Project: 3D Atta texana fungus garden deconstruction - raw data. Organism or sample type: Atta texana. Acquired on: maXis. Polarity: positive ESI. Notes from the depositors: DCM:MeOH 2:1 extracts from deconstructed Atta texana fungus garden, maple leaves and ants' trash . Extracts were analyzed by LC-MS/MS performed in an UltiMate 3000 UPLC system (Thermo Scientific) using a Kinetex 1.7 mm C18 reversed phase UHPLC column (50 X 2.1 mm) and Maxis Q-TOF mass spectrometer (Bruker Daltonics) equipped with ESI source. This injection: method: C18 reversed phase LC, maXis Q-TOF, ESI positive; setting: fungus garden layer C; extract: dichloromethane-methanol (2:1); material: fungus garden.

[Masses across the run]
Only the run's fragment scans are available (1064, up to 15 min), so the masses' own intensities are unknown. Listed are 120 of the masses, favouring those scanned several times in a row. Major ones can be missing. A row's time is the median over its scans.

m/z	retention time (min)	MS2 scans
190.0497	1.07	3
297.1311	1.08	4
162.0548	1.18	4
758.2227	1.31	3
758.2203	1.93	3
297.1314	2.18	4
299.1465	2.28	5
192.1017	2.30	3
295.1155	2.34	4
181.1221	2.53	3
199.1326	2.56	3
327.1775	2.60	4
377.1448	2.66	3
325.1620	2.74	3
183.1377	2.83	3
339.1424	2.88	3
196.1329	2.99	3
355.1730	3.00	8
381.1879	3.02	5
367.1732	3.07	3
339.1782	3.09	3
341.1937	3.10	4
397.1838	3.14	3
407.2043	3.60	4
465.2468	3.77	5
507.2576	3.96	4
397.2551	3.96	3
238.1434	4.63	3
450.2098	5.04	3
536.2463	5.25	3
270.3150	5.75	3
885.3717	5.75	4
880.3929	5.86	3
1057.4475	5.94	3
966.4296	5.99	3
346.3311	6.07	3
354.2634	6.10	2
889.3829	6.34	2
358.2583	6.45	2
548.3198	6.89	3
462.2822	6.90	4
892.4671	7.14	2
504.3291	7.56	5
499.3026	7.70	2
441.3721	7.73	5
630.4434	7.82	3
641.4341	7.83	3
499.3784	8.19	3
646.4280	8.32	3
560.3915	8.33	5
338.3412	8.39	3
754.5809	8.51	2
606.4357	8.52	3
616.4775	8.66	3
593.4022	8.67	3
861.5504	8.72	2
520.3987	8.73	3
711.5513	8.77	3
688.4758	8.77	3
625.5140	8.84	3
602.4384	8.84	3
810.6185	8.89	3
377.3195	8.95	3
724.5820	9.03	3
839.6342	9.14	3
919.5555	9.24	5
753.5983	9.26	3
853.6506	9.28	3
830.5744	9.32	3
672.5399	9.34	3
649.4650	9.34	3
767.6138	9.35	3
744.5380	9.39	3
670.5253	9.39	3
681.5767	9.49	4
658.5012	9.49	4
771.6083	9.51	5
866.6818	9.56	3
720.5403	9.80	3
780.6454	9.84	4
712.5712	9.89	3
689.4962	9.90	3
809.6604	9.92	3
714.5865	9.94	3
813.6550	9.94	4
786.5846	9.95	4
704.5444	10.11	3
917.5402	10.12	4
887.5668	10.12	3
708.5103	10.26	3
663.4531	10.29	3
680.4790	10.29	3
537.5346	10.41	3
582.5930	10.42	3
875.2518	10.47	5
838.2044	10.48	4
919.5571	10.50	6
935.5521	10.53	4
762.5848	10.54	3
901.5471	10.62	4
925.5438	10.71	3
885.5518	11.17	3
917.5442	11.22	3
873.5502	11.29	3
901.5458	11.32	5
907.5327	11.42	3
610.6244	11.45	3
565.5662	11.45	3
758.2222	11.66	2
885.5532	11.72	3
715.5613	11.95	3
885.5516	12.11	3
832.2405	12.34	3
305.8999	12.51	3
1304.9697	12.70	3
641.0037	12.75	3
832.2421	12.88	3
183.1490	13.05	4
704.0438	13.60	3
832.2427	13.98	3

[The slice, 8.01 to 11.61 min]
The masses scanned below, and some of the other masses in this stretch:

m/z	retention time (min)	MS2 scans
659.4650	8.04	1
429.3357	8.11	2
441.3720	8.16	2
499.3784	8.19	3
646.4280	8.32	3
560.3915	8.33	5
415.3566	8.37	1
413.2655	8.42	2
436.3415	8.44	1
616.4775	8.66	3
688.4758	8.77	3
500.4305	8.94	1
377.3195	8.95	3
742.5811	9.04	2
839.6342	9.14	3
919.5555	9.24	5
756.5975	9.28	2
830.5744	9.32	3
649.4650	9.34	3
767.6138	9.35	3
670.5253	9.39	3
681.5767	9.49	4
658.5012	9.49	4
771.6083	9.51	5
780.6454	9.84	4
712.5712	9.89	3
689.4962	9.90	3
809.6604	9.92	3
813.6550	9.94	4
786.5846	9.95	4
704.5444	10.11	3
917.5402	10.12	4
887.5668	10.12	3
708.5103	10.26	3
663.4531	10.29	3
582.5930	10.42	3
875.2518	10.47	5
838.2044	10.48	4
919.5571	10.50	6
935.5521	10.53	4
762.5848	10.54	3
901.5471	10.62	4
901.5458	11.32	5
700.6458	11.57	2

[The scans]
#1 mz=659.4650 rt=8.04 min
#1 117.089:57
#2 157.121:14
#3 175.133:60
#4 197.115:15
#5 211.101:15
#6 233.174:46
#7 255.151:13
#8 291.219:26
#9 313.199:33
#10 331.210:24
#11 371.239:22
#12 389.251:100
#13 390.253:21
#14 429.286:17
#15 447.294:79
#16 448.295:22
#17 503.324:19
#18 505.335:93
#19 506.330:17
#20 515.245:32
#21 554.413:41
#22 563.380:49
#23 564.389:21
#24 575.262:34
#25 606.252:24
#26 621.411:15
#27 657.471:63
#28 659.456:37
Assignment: Unknown.

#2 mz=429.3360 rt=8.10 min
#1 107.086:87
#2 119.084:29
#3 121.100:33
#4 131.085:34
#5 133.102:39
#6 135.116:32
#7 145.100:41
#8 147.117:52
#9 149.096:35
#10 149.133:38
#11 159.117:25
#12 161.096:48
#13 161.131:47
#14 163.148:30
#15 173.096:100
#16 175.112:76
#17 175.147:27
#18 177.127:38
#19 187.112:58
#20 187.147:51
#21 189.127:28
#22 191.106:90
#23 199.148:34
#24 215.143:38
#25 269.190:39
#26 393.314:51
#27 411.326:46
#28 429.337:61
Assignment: C28H45O3+; most likely C28H44O3 as [M+H]+. No structure assigned. Estimated probability 0.77. Likely class: Steroids and steroid derivatives.
Fragment ions: m/z 429.337 C28H45O3+ precursor; m/z 411.326 C28H43O2+ (H2O lost); m/z 393.314 C28H41O+ (2 H2O lost); m/z 269.190 C19H25O+; m/z 215.143 C15H19O+; m/z 199.148 C15H19+; m/z 191.106 C12H15O2+; m/z 189.127 C13H17O+; m/z 187.147 C14H19+; m/z 187.112 C13H15O+; m/z 177.127 C12H17O+; m/z 175.147 C13H19+; m/z 175.112 C12H15O+; m/z 173.096 C12H13O+; m/z 163.148 C12H19+; m/z 161.096 C11H13O+; m/z 159.117 C12H15+; m/z 149.133 C11H17+; m/z 149.096 C10H13O+; m/z 147.117 C11H15+; m/z 145.100 C11H13+; m/z 135.116 C10H15+; m/z 133.102 C10H13+; m/z 131.085 C10H11+; m/z 119.084 C9H11+; m/z 107.086 C8H11+
Possible structures for C28H44O3 [M+H]+ (probability): Ergosterol peroxide, CC(C)C(C)C=CC(C)C1CCC2C1(C)CCC1C23C=CC2(CC(O)CCC12C)OO3, p=30%; CC(C)CC=CC(C)C1CCC2C1(C)CCC1C23C=CC2(CC(C)(O)CCC12C)OO3, p=9%; CC(C)C(C)C=CC(C)C1CCC2(C)C1CCC1C3(C)CCC(O)CC34C=CC12OO4, p=4%; none of these, p=57%

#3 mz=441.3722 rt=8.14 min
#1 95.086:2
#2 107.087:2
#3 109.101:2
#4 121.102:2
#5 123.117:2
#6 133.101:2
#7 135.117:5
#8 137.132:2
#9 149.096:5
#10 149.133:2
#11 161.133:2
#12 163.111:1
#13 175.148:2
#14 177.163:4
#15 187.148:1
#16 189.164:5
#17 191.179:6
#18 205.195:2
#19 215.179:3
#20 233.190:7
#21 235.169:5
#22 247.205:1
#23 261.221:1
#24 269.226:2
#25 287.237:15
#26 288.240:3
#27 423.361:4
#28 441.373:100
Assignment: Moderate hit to 11-oxo-alpha-amyrin, CC1CCC2(C)CCC3(C)C(=CC(=O)C4C5(C)CCC(O)C(C)(C)C5CCC43C)C2C1C; C30H48O2 as [M+H]+. The formula is firmer than the structure.
Fragment ions: m/z 441.373 C30H49O2+ precursor; m/z 423.361 C30H47O+ (H2O lost); m/z 287.237 C20H31O+; m/z 269.226 C20H29+; m/z 247.205 C17H27O+; m/z 235.169 C15H23O2+; m/z 233.190 C16H25O+; m/z 215.179 C16H23+; m/z 191.179 C14H23+; m/z 189.164 C14H21+; m/z 187.148 C14H19+; m/z 177.163 C13H21+; m/z 175.148 C13H19+; m/z 163.111 C11H15O+; m/z 161.133 C12H17+; m/z 149.133 C11H17+; m/z 149.096 C10H13O+; m/z 137.132 C10H17+; m/z 135.117 C10H15+; m/z 133.101 C10H13+; m/z 123.117 C9H15+; m/z 121.102 C9H13+; m/z 109.101 C8H13+; m/z 95.086 C7H11+

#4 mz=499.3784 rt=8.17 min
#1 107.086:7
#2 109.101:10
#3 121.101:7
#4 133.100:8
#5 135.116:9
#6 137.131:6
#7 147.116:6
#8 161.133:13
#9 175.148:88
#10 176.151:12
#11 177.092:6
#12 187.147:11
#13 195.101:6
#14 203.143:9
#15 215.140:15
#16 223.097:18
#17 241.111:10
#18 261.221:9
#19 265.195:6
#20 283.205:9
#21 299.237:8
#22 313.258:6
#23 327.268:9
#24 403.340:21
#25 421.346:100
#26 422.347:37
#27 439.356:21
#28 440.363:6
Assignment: Ion formula C32H51O4+; adduct and structure open. Estimated probability 1.00.
Fragment ions: m/z 439.356 C30H47O2+ (C2H4O2 lost); m/z 421.346 C30H45O+ (C2H6O3 lost); m/z 327.268 C23H35O+; m/z 299.237 C21H31O+; m/z 283.205 C20H27O+; m/z 265.195 C20H25+; m/z 261.221 C18H29O+; m/z 223.097 C12H15O4+; m/z 203.143 C14H19O+; m/z 195.101 C11H15O3+; m/z 187.147 C14H19+; m/z 177.092 C11H13O2+; m/z 175.148 C13H19+; m/z 161.133 C12H17+; m/z 147.116 C11H15+; m/z 135.116 C10H15+; m/z 121.101 C9H13+; m/z 109.101 C8H13+; m/z 107.086 C8H11+

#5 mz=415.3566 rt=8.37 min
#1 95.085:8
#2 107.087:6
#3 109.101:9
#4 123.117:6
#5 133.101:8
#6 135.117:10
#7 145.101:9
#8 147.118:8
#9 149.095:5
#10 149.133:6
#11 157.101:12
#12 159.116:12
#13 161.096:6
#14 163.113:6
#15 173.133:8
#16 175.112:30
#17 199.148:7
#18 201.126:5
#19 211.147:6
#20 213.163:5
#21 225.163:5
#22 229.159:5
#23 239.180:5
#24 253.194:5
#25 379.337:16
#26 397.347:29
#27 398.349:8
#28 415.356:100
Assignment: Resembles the [M+H]+ spectrum of 7-Oxocholesterol (CC(C)CCCC(C)C1CCC2C3C(=O)C=C4CC(O)CCC4(C)C3CCC12C, m/z 401.3414); the precursor differs by +CH2. Likely C28H46O2, observed as [M+H]+. Suggests one more CH2 (methylated form or homolog). The formula is firmer than the structure.
Fragment ions: m/z 415.356 C28H47O2+ precursor; m/z 397.347 C28H45O+ (H2O lost); m/z 379.337 C28H43+ (2 H2O lost); m/z 229.159 C16H21O+; m/z 225.163 C17H21+; m/z 213.163 C16H21+; m/z 211.147 C16H19+; m/z 199.148 C15H19+; m/z 175.112 C12H15O+; m/z 173.133 C13H17+; m/z 161.096 C11H13O+; m/z 159.116 C12H15+; m/z 157.101 C12H13+; m/z 149.133 C11H17+; m/z 149.095 C10H13O+; m/z 145.101 C11H13+; m/z 135.117 C10H15+; m/z 133.101 C10H13+; m/z 123.117 C9H15+; m/z 109.101 C8H13+; m/z 95.085 C7H11+

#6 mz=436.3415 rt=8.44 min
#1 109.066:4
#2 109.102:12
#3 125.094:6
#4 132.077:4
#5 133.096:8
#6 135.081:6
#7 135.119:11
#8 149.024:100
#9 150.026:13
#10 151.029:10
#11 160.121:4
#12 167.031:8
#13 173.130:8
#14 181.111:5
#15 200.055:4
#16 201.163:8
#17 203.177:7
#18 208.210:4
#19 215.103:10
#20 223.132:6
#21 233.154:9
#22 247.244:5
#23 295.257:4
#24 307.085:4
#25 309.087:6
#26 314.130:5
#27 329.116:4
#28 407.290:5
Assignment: Ion formula C26H46NO4+; adduct and structure open. Estimated probability 0.98. Likely class: Benzene and substituted derivatives.
Fragment ions: m/z 233.154 C15H21O2+; m/z 223.132 C13H19O3+; m/z 201.163 C15H21+; m/z 149.024 C8H5O3+; m/z 135.081 C9H11O+; m/z 109.102 C8H13+
Possible structures for C26H42O4 [M+NH4]+ (probability): Dinonyl phthalate, CCCCCCCCCOC(=O)c1ccccc1C(=O)OCCCCCCCCC, p=14%; Octyl decyl phthalate, CCCCCCCCCCOC(=O)c1ccccc1C(=O)OCCCCCCCC, p=6%; 2-octadecoxycarbonylbenzoic acid, CCCCCCCCCCCCCCCCCCOC(=O)c1ccccc1C(=O)O, p=5%; bis(2-ethylheptyl) benzene-1,2-dicarboxylate, CCCCCC(CC)COC(=O)c1ccccc1C(=O)OCC(CC)CCCCC, p=3%; none of these, p=72%

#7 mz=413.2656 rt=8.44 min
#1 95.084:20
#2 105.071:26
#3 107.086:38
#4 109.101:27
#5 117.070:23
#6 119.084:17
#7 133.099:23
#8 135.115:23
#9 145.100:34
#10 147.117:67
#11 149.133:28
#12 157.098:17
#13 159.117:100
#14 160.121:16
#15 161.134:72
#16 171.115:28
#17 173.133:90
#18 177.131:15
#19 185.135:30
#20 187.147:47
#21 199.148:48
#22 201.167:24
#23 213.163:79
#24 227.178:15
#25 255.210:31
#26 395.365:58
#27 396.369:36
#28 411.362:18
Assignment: C24H38NaO4+; most likely C24H38O4 as [M+Na]+. No structure assigned. Estimated probability 0.93.
Fragment ions: m/z 255.210 C19H27+; m/z 213.163 C16H21+; m/z 199.148 C15H19+; m/z 173.133 C13H17+; m/z 159.117 C12H15+; m/z 147.117 C11H15+; m/z 145.100 C11H13+; m/z 117.070 C9H9+; m/z 109.101 C8H13+; m/z 107.086 C8H11+

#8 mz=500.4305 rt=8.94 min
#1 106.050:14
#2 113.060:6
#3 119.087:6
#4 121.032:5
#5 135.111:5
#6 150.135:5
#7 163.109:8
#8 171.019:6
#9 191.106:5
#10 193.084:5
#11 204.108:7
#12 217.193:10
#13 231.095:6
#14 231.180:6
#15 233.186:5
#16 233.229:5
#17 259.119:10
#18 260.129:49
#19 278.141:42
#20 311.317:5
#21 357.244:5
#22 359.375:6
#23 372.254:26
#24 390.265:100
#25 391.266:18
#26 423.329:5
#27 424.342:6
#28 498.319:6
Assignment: Fragments with one fitting formula: 113.060 C6H9O2+, 106.050 C3H8NO3+.

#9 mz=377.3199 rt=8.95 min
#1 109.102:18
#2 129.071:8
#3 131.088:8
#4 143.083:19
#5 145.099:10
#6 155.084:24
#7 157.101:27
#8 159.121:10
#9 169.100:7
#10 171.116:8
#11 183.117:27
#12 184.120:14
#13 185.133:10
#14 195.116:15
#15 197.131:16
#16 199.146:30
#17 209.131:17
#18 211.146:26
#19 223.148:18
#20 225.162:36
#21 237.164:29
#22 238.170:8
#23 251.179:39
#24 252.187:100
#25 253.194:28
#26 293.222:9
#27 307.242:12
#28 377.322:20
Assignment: Ion formula C28H41+; adduct and structure open. Estimated probability 0.91.
Fragment ions: m/z 377.322 C28H41+ precursor; m/z 307.242 C23H31+ (C5H10 lost); m/z 253.194 C19H25+; m/z 252.187 C19H24+•; m/z 251.179 C19H23+; m/z 237.164 C18H21+; m/z 223.148 C17H19+; m/z 197.131 C15H17+; m/z 195.116 C15H15+; m/z 185.133 C14H17+; m/z 183.117 C14H15+; m/z 171.116 C13H15+; m/z 157.101 C12H13+; m/z 109.102 C8H13+

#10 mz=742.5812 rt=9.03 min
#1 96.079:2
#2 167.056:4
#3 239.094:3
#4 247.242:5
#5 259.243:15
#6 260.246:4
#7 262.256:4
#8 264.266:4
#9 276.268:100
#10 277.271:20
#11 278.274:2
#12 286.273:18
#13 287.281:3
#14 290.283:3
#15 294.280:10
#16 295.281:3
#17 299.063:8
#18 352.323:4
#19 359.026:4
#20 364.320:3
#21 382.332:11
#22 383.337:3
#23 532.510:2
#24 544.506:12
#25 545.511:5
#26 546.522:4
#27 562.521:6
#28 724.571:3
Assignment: [M+H]+ of HexCer 36:2;O3, C42H79NO9. Estimated probability 0.96.
Fragment ions: m/z 562.521 C36H68NO3+; m/z 546.522 C36H68NO2+; m/z 382.332 C23H44NO3+; m/z 286.273 C17H36NO2+; m/z 276.268 C19H34N+; m/z 259.243 C19H31+; m/z 247.242 C18H31+

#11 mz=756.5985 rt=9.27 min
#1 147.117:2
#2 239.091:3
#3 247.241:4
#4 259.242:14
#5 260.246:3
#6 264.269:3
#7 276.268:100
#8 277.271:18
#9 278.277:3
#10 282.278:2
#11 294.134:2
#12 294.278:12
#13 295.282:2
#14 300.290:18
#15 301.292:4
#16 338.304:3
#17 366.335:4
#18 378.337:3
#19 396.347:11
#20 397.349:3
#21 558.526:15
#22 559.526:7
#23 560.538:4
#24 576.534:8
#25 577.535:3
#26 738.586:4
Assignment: C43H82NO9+; most likely C43H81NO9 as [M+H]+. No structure assigned. Estimated probability 1.00. Likely class: Sphingolipids.
Fragment ions: m/z 576.534 C37H70NO3+; m/z 558.526 C37H68NO2+; m/z 396.347 C24H46NO3+; m/z 366.335 C23H44NO2+; m/z 300.290 C18H38NO2+; m/z 294.278 C19H36NO+; m/z 276.268 C19H34N+; m/z 259.242 C19H31+; m/z 247.241 C18H31+

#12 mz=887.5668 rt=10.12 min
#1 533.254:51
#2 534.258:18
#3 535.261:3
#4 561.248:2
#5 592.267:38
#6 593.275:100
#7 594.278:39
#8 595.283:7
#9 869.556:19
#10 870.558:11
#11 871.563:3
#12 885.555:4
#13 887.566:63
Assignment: C55H75N4O6+; most likely C55H74N4O6 as [M+H]+. No structure assigned. Estimated probability 0.98. Likely class: Tetrapyrroles and derivatives.
Fragment ions: m/z 887.566 C55H75N4O6+ precursor; m/z 869.556 C55H73N4O5+ (H2O lost); m/z 593.275 C35H37N4O5+; m/z 592.267 C37H38NO6+; m/z 533.254 C33H33N4O3+

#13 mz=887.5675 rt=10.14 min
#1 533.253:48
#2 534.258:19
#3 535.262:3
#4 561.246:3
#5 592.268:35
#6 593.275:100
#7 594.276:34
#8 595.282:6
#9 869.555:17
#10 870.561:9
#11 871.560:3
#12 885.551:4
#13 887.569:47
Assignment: C55H75N4O6+; most likely C55H74N4O6 as [M+H]+. No structure assigned. Estimated probability 0.98. Likely class: Tetrapyrroles and derivatives.
Fragment ions: m/z 887.569 C55H75N4O6+ precursor; m/z 869.555 C55H73N4O5+ (H2O lost); m/z 593.275 C35H37N4O5+; m/z 592.268 C37H38NO6+; m/z 533.253 C33H33N4O3+

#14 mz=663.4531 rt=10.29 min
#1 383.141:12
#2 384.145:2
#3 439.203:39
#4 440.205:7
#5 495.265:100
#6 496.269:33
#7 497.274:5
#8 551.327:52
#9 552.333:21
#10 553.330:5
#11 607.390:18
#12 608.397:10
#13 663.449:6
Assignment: C42H63O4P, seen as [M+H]+. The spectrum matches Tris(2,4-di-tert-butylphenyl)phosphate, CC(C)(C)c1ccc(OP(=O)(Oc2ccc(C(C)(C)C)cc2C(C)(C)C)Oc2ccc(C(C)(C)C)cc2C(C)(C)C)c(C(C)(C)C)c1 (MSI level 2). Stereochemistry is not determined.
Fragment ions: m/z 663.449 C42H64O4P+ precursor; m/z 608.397 C38H57O4P+•; m/z 607.390 C38H56O4P+ (C4H8 lost); m/z 551.327 C34H48O4P+; m/z 495.265 C30H40O4P+; m/z 439.203 C26H32O4P+; m/z 383.141 C22H24O4P+

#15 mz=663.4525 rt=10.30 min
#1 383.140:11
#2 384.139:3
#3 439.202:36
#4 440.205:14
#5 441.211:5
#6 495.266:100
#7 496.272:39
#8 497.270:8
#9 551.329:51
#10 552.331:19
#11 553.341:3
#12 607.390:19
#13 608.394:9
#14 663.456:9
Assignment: [M+H]+, C42H63O4P, CC(C)(C)c1ccc(OP(=O)(Oc2ccc(C(C)(C)C)cc2C(C)(C)C)Oc2ccc(C(C)(C)C)cc2C(C)(C)C)c(C(C)(C)C)c1, Tris(2,4-di-tert-butylphenyl)phosphate [level 2].
Fragment ions: m/z 663.456 C42H64O4P+ precursor; m/z 607.390 C38H56O4P+ (C4H8 lost); m/z 551.329 C34H48O4P+; m/z 496.272 C30H41O4P+•; m/z 495.266 C30H40O4P+; m/z 439.202 C26H32O4P+; m/z 383.140 C22H24O4P+

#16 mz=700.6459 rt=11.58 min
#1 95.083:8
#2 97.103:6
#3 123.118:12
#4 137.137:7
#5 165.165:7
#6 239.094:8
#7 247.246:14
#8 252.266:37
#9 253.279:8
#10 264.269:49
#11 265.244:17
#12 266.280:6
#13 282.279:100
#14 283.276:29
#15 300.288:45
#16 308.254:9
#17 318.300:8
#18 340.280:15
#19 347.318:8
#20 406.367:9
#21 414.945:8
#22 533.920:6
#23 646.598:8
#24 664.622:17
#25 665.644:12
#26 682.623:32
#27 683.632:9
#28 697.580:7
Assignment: Ion formula C42H86NO6+; adduct and structure open. Estimated probability 0.92.
Fragment ions: m/z 664.622 C42H82NO4+ (2 H2O lost); m/z 646.598 C38H80NO6+ (C4H6 lost); m/z 318.300 C18H40NO3+; m/z 300.288 C18H38NO2+; m/z 282.279 C18H36NO+; m/z 264.269 C18H34N+

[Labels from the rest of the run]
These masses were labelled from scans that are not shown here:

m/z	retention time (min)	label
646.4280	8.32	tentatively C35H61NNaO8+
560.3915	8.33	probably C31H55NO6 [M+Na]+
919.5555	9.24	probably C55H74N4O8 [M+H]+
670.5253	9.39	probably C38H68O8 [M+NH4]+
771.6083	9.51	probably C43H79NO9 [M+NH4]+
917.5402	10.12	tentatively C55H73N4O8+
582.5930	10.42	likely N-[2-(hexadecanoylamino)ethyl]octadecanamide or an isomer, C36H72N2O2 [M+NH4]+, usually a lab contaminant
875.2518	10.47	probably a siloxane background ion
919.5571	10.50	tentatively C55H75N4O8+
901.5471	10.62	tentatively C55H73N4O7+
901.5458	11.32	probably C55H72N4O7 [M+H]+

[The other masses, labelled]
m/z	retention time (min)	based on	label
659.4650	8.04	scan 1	not assigned
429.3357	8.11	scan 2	probably C28H44O3 [M+H]+
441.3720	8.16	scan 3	tentatively 11-oxo-alpha-amyrin or an isomer, C30H48O2 [M+H]+
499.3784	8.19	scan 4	C32H51O4+
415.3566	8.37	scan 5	probably C28H46O2 [M+H]+
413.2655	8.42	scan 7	probably C24H38O4 [M+Na]+
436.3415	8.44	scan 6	C26H46NO4+
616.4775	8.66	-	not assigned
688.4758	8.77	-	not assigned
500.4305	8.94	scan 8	not assigned
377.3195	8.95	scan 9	C28H41+
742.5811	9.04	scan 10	HexCer 36:2;O3, C42H79NO9 [M+H]+
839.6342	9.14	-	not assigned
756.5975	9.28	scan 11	probably C43H81NO9 [M+H]+
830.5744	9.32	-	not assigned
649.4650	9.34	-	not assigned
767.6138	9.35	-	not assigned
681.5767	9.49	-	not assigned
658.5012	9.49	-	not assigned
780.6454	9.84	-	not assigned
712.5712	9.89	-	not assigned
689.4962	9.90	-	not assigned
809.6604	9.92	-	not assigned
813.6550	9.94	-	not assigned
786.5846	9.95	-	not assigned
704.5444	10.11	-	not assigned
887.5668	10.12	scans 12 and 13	probably C55H74N4O6 [M+H]+
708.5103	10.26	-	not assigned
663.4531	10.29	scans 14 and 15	putatively Tris(2,4-di-tert-butylphenyl)phosphate, C42H63O4P [M+H]+, usually a lab contaminant
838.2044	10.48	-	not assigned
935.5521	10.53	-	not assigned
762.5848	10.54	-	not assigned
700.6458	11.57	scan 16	C42H86NO6+